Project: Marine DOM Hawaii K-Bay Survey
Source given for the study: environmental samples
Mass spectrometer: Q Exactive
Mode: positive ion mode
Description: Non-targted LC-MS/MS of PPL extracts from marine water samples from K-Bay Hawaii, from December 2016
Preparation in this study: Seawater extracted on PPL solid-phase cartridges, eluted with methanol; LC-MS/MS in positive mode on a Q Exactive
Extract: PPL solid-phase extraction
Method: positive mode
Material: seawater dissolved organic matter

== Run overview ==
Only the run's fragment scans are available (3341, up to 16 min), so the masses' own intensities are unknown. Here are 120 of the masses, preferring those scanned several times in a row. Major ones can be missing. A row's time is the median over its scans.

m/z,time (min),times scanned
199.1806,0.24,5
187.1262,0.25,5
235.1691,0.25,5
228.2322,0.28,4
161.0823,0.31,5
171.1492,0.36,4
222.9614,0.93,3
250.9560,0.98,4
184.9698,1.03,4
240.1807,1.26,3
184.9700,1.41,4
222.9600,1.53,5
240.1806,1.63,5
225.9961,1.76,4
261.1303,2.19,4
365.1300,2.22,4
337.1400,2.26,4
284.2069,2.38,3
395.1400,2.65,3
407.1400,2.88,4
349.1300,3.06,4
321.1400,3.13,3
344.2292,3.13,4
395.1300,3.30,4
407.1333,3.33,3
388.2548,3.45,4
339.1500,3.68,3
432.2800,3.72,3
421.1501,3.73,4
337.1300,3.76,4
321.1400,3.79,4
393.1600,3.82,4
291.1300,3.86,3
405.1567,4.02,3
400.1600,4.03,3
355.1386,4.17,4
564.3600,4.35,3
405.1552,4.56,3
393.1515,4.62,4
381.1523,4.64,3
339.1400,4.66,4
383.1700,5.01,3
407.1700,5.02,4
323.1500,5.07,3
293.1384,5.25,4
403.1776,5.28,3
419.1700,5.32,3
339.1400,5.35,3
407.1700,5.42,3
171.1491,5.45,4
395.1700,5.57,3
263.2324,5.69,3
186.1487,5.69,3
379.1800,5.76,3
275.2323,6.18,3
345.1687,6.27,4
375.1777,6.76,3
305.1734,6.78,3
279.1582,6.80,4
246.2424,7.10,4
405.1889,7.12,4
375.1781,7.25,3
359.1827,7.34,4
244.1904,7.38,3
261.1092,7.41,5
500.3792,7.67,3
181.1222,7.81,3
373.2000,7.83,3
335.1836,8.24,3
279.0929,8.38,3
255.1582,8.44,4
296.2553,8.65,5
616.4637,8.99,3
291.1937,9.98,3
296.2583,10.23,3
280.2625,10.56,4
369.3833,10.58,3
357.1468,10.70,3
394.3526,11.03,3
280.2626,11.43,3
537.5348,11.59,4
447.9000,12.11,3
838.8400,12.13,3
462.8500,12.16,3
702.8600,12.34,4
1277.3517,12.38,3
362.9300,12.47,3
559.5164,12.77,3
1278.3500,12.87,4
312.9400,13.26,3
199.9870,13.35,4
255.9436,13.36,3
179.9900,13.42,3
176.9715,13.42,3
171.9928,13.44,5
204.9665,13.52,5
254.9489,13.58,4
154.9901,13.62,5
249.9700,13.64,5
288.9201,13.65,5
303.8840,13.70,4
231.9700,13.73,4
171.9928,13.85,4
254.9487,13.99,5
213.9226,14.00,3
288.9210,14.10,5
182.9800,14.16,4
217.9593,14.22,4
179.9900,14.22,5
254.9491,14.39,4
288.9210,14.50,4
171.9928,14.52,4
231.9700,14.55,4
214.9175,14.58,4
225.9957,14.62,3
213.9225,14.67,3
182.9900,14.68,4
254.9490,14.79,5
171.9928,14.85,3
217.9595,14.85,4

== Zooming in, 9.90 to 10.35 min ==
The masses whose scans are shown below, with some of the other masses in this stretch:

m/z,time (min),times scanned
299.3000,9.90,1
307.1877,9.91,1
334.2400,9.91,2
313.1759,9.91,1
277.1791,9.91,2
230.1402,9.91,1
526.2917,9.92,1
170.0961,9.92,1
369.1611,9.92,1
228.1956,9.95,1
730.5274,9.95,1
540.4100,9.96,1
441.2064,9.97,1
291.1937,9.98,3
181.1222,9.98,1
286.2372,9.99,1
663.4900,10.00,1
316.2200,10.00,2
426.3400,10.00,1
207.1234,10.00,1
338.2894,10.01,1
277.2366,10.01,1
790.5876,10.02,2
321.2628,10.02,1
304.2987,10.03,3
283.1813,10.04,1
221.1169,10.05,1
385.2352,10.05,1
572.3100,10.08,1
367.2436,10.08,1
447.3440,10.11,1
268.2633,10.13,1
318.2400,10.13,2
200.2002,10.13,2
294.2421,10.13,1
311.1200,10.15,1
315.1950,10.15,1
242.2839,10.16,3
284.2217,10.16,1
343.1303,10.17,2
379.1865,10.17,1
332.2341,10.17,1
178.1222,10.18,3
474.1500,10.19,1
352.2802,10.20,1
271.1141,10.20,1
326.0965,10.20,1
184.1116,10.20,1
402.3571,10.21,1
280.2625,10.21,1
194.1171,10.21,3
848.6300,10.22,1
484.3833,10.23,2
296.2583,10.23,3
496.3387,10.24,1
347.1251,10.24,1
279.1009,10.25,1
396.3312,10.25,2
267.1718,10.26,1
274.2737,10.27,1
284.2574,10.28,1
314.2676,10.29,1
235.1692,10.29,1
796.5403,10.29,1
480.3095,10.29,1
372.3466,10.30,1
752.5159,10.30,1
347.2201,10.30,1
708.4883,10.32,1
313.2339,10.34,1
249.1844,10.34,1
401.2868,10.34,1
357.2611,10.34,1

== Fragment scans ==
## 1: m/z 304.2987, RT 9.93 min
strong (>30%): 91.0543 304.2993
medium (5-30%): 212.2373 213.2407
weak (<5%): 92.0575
[M]+ of C21H38N: Benzododecinium, CCCCCCCCCCCC[N+](C)(C)Cc1ccccc1, or an isomer much like it. (p = 0.97).
Assigned peaks:
304.2993: C21H38N+ precursor
212.2373: C14H30N+
91.0543: C7H7+

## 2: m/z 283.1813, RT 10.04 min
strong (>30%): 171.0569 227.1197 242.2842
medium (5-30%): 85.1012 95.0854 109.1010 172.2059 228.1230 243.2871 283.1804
Losses from the precursor: C4H8 to 227.1197. Fragments with one fitting formula: 109.1010 C8H13+, 95.0854 C7H11+, 85.1012 C6H13+.

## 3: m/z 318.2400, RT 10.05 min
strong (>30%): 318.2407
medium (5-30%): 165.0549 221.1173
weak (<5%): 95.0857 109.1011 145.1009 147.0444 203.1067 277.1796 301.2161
Composition C18H33NNaO2+; not identified further. This ion alone may not settle the call.

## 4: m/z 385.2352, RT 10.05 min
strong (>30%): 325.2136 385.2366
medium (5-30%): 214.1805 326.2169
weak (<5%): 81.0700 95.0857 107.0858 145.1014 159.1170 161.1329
Tentative composition C22H34NaO4+. (p = 0.61).
Assigned peaks:
385.2366: C22H34NaO4+ precursor
325.2136: C20H30NaO2+
161.1329: C12H17+
107.0858: C8H11+
95.0857: C7H11+
81.0700: C6H9+

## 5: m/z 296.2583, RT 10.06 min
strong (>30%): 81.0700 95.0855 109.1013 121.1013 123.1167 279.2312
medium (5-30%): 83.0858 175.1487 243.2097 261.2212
Composition C18H34NO2+; not identified further. (p = 1.00).
Assigned peaks:
279.2312: C18H31O2+
261.2212: C18H29O+
243.2097: C18H27+
123.1167: C9H15+
121.1013: C9H13+
109.1013: C8H13+
95.0855: C7H11+
83.0858: C6H11+
81.0700: C6H9+

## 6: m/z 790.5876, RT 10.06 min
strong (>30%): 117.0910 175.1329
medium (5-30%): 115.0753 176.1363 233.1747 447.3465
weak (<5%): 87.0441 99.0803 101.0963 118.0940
Likely CC(O)COC(C)COC(C)COC(C)COC(C)COC(C)COC(C)COC(C)COC(C)COC(C)COC(C)COC(C)COC(C)CO (C39H80O14, [M+NH4]+). (p = 0.76). Likely class: Organooxygen compounds.
Ranked candidates for C39H80O14 [M+NH4]+:
CC(O)COC(C)COC(C)COC(C)COC(C)COC(C)COC(C)COC(C)COC(C)COC(C)COC(C)COC(C)COC(C)CO 76%
not listed 24%
Assigned peaks:
233.1747: C12H25O4+
175.1329: C9H19O3+
117.0910: C6H13O2+
115.0753: C6H11O2+
99.0803: C6H11O+

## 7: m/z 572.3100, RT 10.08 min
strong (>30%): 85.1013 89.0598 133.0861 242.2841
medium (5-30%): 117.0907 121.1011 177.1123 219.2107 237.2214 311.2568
Tentative composition C29H42N5O7+. This spectrum alone may not be enough to confirm it. (p = 0.71).
Assigned peaks:
237.2214: C16H29O+
219.2107: C16H27+
121.1011: C9H13+
117.0907: C6H13O2+
85.1013: C6H13+

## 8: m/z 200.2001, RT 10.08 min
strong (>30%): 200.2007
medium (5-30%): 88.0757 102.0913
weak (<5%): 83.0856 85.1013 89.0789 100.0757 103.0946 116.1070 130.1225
Likely Dodecanamide, CCCCCCCCCCCC(N)=O or a close isomer (C12H25NO, [M+H]+). (p = 0.82).
Assigned peaks:
200.2007: C12H26NO+ precursor
130.1225: C7H16NO+
116.1070: C6H14NO+
102.0913: C5H12NO+
100.0757: C5H10NO+
88.0757: C4H10NO+
83.0856: C6H11+

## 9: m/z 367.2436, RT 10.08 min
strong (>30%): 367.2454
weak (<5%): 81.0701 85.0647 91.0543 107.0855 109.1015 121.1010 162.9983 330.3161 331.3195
Fragments with one fitting formula: 121.1010 C9H13+, 109.1015 C8H13+, 107.0855 C8H11+, 91.0543 C7H7+, 81.0701 C6H9+. Commonly read as 91.0543 (benzyl or tropylium), though other structures fit.

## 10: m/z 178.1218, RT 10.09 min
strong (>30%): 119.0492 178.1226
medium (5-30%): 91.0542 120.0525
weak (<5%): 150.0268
Composition C11H16NO+; not identified further. (p = 1.00).
Assigned peaks:
178.1226: C11H16NO+ precursor
119.0492: C8H7O+
91.0542: C7H7+

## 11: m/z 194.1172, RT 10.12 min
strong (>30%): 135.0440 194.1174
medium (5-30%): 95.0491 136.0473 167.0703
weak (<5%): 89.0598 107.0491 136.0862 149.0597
Composition C11H16NO2+; not identified further. (p = 1.00).
Ranked candidates for C11H16NO2 [M]+:
(4-carboxyphenyl)methyl-trimethylazanium, C[N+](C)(C)Cc1ccc(C(=O)O)cc1 9%
C[N+](C)(C)CC(=O)c1ccc(O)cc1 (in silico) 5%
not listed 86%
Assigned peaks:
194.1174: C11H16NO2+ precursor
149.0597: C9H9O2+
135.0440: C8H7O2+
107.0491: C7H7O+
95.0491: C6H7O+

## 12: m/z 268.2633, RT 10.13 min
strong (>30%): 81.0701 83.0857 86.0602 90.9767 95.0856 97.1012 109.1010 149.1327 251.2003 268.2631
C17H34NO+; most likely C17H33NO as [M+H]+. No structure assigned. (p = 0.80).
Assigned peaks:
268.2631: C17H34NO+ precursor
109.1010: C8H13+
97.1012: C7H13+
95.0856: C7H11+
86.0602: C4H8NO+
83.0857: C6H11+
81.0701: C6H9+

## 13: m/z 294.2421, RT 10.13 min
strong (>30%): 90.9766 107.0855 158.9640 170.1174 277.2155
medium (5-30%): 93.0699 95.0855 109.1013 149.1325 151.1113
Tentative composition C18H32NO2+. (p = 0.72).
Assigned peaks:
277.2155: C18H29O2+
170.1174: C9H16NO2+
151.1113: C10H15O+
149.1325: C11H17+
109.1013: C8H13+
107.0855: C8H11+
95.0855: C7H11+
93.0699: C7H9+

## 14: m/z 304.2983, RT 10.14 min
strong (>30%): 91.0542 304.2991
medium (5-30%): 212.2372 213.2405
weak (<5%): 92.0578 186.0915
[M]+ of C21H38N: Benzododecinium, CCCCCCCCCCCC[N+](C)(C)Cc1ccccc1, or an isomer much like it. (p = 0.95).
Assigned peaks:
304.2991: C21H38N+ precursor
212.2372: C14H30N+
91.0542: C7H7+

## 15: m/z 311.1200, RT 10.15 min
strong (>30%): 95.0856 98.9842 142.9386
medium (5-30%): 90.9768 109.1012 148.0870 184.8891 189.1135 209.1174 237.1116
Fragments with one fitting formula: 109.1012 C8H13+, 95.0856 C7H11+.

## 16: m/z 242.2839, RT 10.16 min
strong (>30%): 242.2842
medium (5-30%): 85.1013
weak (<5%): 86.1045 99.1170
Composition C16H36N+; not identified further. (p = 1.00).
Assigned peaks:
242.2842: C16H36N+ precursor
99.1170: C7H15+
85.1013: C6H13+

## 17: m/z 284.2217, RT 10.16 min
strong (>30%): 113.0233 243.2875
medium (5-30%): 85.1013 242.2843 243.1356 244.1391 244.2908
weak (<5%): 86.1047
Fragments with one fitting formula: 113.0233 C5H5O3+, 85.1013 C6H13+.

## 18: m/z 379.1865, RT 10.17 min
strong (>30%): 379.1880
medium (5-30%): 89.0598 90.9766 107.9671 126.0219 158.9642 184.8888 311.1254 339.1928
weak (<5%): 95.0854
Losses from the precursor: C5H8 to 311.1254. Fragments with one fitting formula: 95.0854 C7H11+, 89.0598 C4H9O2+. Commonly read as 89.0598 (polyethylene glycol unit), though other structures fit.

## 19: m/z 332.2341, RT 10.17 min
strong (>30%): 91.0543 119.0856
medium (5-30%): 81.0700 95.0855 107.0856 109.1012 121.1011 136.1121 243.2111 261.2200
Fragments with one fitting formula: 136.1121 C9H14N+, 121.1011 C9H13+, 119.0856 C9H11+, 109.1012 C8H13+, 107.0856 C8H11+, 95.0855 C7H11+, 91.0543 C7H7+, 81.0700 C6H9+. Commonly read as 91.0543 (benzyl or tropylium), though other structures fit. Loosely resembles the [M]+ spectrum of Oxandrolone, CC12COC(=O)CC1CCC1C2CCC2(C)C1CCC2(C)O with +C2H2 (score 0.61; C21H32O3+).

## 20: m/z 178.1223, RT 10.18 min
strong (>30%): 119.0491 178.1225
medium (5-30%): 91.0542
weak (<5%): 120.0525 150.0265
Composition C11H16NO+; not identified further. (p = 1.00).
Assigned peaks:
178.1225: C11H16NO+ precursor
119.0491: C8H7O+
91.0542: C7H7+

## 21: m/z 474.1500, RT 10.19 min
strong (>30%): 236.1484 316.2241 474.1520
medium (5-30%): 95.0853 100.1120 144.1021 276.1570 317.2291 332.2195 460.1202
Fragments with one fitting formula: 100.1120 C6H14N+, 95.0853 C7H11+.

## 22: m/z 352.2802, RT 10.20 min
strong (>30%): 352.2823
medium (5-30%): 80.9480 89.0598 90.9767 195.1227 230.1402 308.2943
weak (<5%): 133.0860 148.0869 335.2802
Fragments with one fitting formula: 89.0598 C4H9O2+. Commonly read as 89.0598 (polyethylene glycol unit), though other structures fit.

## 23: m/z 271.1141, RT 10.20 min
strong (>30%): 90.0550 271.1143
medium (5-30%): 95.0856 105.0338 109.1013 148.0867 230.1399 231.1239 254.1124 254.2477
Fragments with one fitting formula: 109.1013 C8H13+, 95.0856 C7H11+, 90.0550 C3H8NO2+.

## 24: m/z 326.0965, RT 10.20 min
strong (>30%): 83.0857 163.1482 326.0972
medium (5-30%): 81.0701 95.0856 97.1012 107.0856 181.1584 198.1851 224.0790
Fragments with one fitting formula: 107.0856 C8H11+, 97.1012 C7H13+, 95.0856 C7H11+, 83.0857 C6H11+, 81.0701 C6H9+.

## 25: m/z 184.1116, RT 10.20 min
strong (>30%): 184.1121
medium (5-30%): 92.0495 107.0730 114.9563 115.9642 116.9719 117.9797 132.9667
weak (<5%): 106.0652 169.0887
Likely inorganic or metal-containing ion. (p = 0.80)

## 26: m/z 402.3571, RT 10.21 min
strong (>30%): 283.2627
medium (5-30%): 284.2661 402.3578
Likely 2-hexadecanoyloxyethyl-bis(2-hydroxyethyl)-methylazanium, CCCCCCCCCCCCCCCC(=O)OCC[N+](C)(CCO)CCO or a close isomer (C23H48NO4, [M]+). (p = 0.70).
Assigned peaks:
402.3578: C23H48NO4+ precursor
283.2627: C18H35O2+

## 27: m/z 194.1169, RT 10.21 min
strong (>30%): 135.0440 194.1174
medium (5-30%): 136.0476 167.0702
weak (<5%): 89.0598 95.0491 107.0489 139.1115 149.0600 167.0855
Composition C11H16NO2+; not identified further. (p = 0.99).
Assigned peaks:
194.1174: C11H16NO2+ precursor
139.1115: C9H15O+
135.0440: C8H7O2+
107.0489: C7H7O+
95.0491: C6H7O+

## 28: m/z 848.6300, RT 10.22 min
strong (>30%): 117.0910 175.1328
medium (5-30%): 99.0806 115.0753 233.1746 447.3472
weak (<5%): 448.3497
Likely CC(O)COC(C)COC(C)COC(C)COC(C)COC(C)COC(C)COC(C)COC(C)COC(C)COC(C)COC(C)COC(C)COC(C)CO (C42H86O15, [M+NH4]+). (p = 0.78).
Ranked candidates for C42H86O15 [M+NH4]+:
CC(O)COC(C)COC(C)COC(C)COC(C)COC(C)COC(C)COC(C)COC(C)COC(C)COC(C)COC(C)COC(C)COC(C)CO 78%
not listed 22%
Assigned peaks:
447.3472: C28H47O4+
233.1746: C12H25O4+
175.1328: C9H19O3+
117.0910: C6H13O2+
115.0753: C6H11O2+
99.0806: C6H11O+

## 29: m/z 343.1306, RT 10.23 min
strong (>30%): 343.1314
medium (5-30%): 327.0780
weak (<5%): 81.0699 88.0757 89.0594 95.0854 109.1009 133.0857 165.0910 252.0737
Fragments with one fitting formula: 109.1009 C8H13+, 95.0854 C7H11+, 89.0594 C4H9O2+, 88.0757 C4H10NO+, 81.0699 C6H9+.

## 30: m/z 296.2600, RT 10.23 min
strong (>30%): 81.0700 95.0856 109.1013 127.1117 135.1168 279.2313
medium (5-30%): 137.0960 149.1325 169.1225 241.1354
Tentative composition C18H34NO2+. (p = 0.80).
Assigned peaks:
279.2313: C18H31O2+
169.1225: C10H17O2+
149.1325: C11H17+
137.0960: C9H13O+
135.1168: C10H15+
127.1117: C8H15O+
109.1013: C8H13+
95.0856: C7H11+
81.0700: C6H9+

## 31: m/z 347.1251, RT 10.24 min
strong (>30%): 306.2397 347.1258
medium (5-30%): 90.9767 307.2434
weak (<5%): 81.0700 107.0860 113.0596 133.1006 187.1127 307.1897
Composition C20H20NaO4+; not identified further. This ion alone may not settle the call.

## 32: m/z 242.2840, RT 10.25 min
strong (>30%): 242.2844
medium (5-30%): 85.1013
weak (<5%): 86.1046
Composition C16H36N+; not identified further. (p = 1.00). Likely class: Organonitrogen compounds.
Assigned peaks:
242.2844: C16H36N+ precursor
85.1013: C6H13+

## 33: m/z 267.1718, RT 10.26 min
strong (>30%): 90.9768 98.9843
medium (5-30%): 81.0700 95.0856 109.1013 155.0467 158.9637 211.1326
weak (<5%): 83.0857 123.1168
Likely Tributyl phosphate, CCCCOP(=O)(OCCCC)OCCCC (C12H27O4P, [M+H]+). (p = 0.89).
Ranked candidates for C12H27O4P [M+H]+:
Tributyl phosphate, CCCCOP(=O)(OCCCC)OCCCC 89%
not listed 11%
Assigned peaks:
155.0467: C4H12O4P+
109.1013: C8H13+
98.9843: H4O4P+
95.0856: C7H11+
83.0857: C6H11+
81.0700: C6H9+

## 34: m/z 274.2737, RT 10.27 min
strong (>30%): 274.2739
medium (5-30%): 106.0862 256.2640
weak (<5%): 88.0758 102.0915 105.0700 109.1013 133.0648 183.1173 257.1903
[M+H]+ of C16H35NO2; a weak lead is Lauryldiethanolamine, CCCCCCCCCCCCN(CCO)CCO or something close to it. (p = 0.65). Likely class: Organonitrogen compounds.
Ranked candidates:
Lauryldiethanolamine, CCCCCCCCCCCCN(CCO)CCO as [M+H]+ 43%
Palmitic acid, CCCCCCCCCCCCCCCC(=O)O as [M+NH4]+ 7%
not listed 50%
Assigned peaks:
274.2739: C16H36NO2+ precursor
256.2640: C16H34NO+
109.1013: C8H13+
106.0862: C4H12NO2+
102.0915: C5H12NO+
88.0758: C4H10NO+

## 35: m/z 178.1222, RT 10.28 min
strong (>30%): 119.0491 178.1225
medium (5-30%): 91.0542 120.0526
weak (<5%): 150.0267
Composition C11H16NO+; not identified further. (p = 1.00).
Assigned peaks:
178.1225: C11H16NO+ precursor
119.0491: C8H7O+
91.0542: C7H7+

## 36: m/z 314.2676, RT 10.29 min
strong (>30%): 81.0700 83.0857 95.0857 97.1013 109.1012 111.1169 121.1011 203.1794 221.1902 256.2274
Tentative composition C18H36NO3+. This ion alone may not settle the call. (p = 0.86).
Assigned peaks:
256.2274: C15H30NO2+
221.1902: C15H25O+
203.1794: C15H23+
121.1011: C9H13+
111.1169: C8H15+
109.1012: C8H13+
97.1013: C7H13+
95.0857: C7H11+
83.0857: C6H11+
81.0700: C6H9+

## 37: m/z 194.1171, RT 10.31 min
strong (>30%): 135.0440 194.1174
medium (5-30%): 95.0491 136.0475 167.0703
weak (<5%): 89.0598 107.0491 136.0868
Composition C11H16NO2+; not identified further. (p = 0.99).
Assigned peaks:
194.1174: C11H16NO2+ precursor
135.0440: C8H7O2+
107.0491: C7H7O+
95.0491: C6H7O+

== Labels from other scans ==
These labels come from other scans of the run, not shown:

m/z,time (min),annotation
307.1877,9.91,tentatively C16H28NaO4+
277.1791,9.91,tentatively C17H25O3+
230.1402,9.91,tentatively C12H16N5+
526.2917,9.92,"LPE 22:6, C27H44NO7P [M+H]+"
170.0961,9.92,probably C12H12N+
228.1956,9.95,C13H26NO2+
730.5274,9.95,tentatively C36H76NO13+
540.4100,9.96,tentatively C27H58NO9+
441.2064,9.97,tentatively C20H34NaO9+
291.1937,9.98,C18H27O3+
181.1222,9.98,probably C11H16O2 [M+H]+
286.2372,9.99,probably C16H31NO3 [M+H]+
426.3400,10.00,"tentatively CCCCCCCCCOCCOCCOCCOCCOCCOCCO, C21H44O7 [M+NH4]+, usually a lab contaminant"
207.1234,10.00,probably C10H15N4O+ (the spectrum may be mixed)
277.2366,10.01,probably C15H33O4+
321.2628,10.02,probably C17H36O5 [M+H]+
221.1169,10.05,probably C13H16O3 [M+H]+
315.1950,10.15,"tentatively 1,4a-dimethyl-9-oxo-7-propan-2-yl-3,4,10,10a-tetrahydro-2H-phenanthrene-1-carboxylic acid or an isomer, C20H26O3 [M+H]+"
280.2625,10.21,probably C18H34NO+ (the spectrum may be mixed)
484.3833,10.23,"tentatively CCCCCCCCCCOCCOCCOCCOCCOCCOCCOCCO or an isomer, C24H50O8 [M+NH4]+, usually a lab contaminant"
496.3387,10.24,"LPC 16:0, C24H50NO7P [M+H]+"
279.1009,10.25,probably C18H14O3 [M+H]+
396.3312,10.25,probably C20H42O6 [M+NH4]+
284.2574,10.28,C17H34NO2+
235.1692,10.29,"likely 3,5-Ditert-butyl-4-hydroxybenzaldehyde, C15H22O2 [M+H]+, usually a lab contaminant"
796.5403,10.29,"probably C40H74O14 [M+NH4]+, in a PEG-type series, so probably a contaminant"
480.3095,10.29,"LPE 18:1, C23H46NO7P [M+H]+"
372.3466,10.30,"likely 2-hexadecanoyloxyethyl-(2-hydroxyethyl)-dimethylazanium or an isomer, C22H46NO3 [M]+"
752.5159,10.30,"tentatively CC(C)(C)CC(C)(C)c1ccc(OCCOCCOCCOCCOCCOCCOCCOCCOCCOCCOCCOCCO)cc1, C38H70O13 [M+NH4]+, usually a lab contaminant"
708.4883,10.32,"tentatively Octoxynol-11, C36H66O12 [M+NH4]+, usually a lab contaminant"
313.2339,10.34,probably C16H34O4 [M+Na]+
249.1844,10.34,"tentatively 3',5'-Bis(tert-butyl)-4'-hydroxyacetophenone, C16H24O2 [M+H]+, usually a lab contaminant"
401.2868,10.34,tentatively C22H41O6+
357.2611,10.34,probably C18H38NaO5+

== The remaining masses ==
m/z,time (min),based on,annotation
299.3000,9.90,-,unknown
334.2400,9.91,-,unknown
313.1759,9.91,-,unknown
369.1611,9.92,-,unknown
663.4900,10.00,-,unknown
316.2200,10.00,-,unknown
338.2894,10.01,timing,probably [M+NH4]+ of the molecule that gives 321.2628 (C17H36O5)
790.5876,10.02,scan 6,"likely CC(O)COC(C)COC(C)COC(C)COC(C)COC(C)COC(C)COC(C)COC(C)COC(C)COC(C)COC(C)COC(C)CO, C39H80O14 [M+NH4]+, usually a lab contaminant"
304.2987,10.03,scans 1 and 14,"Benzododecinium or an isomer, C21H38N [M]+, usually a lab contaminant"
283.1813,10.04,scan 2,unknown
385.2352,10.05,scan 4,tentatively C22H34NaO4+
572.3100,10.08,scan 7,tentatively C29H42N5O7+
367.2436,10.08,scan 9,unknown
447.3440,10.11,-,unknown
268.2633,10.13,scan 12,probably C17H33NO [M+H]+
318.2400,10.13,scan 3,probably C18H33NNaO2+
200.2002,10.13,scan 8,"likely Dodecanamide or an isomer, C12H25NO [M+H]+, usually a lab contaminant"
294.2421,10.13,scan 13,tentatively C18H32NO2+
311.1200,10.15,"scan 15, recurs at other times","unknown (perhaps background, or a peak's tail)"
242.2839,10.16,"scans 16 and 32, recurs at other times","C16H36N+ (perhaps background, or a peak's tail)"
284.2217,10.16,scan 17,unknown
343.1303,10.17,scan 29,unknown
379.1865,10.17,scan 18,unknown
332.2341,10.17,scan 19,unknown
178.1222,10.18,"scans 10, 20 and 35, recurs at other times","C11H16NO+ (perhaps background, or a peak's tail)"
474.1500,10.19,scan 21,unknown
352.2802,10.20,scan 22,unknown
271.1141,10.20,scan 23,unknown
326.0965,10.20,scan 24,unknown
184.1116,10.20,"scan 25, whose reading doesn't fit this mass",unknown
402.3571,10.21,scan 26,"likely 2-hexadecanoyloxyethyl-bis(2-hydroxyethyl)-methylazanium or an isomer, C23H48NO4 [M]+, usually a lab contaminant"
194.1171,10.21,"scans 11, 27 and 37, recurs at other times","C11H16NO2+ (perhaps background, or a peak's tail)"
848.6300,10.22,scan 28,"likely CC(O)COC(C)COC(C)COC(C)COC(C)COC(C)COC(C)COC(C)COC(C)COC(C)COC(C)COC(C)COC(C)COC(C)CO, C42H86O15 [M+NH4]+, usually a lab contaminant"
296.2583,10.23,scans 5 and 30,C18H34NO2+
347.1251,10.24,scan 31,probably C20H20NaO4+
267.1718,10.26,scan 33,"likely Tributyl phosphate, C12H27O4P [M+H]+, usually a lab contaminant"
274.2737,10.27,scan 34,"tentatively Lauryldiethanolamine or an isomer, C16H35NO2 [M+H]+, usually a lab contaminant"
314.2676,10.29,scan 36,tentatively C18H36NO3+
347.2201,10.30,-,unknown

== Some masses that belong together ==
- At 10.02 min, 2 masses probably come from one molecule, C17H36O5: 321.2628 [M+H]+ and 338.2894 [M+NH4]+.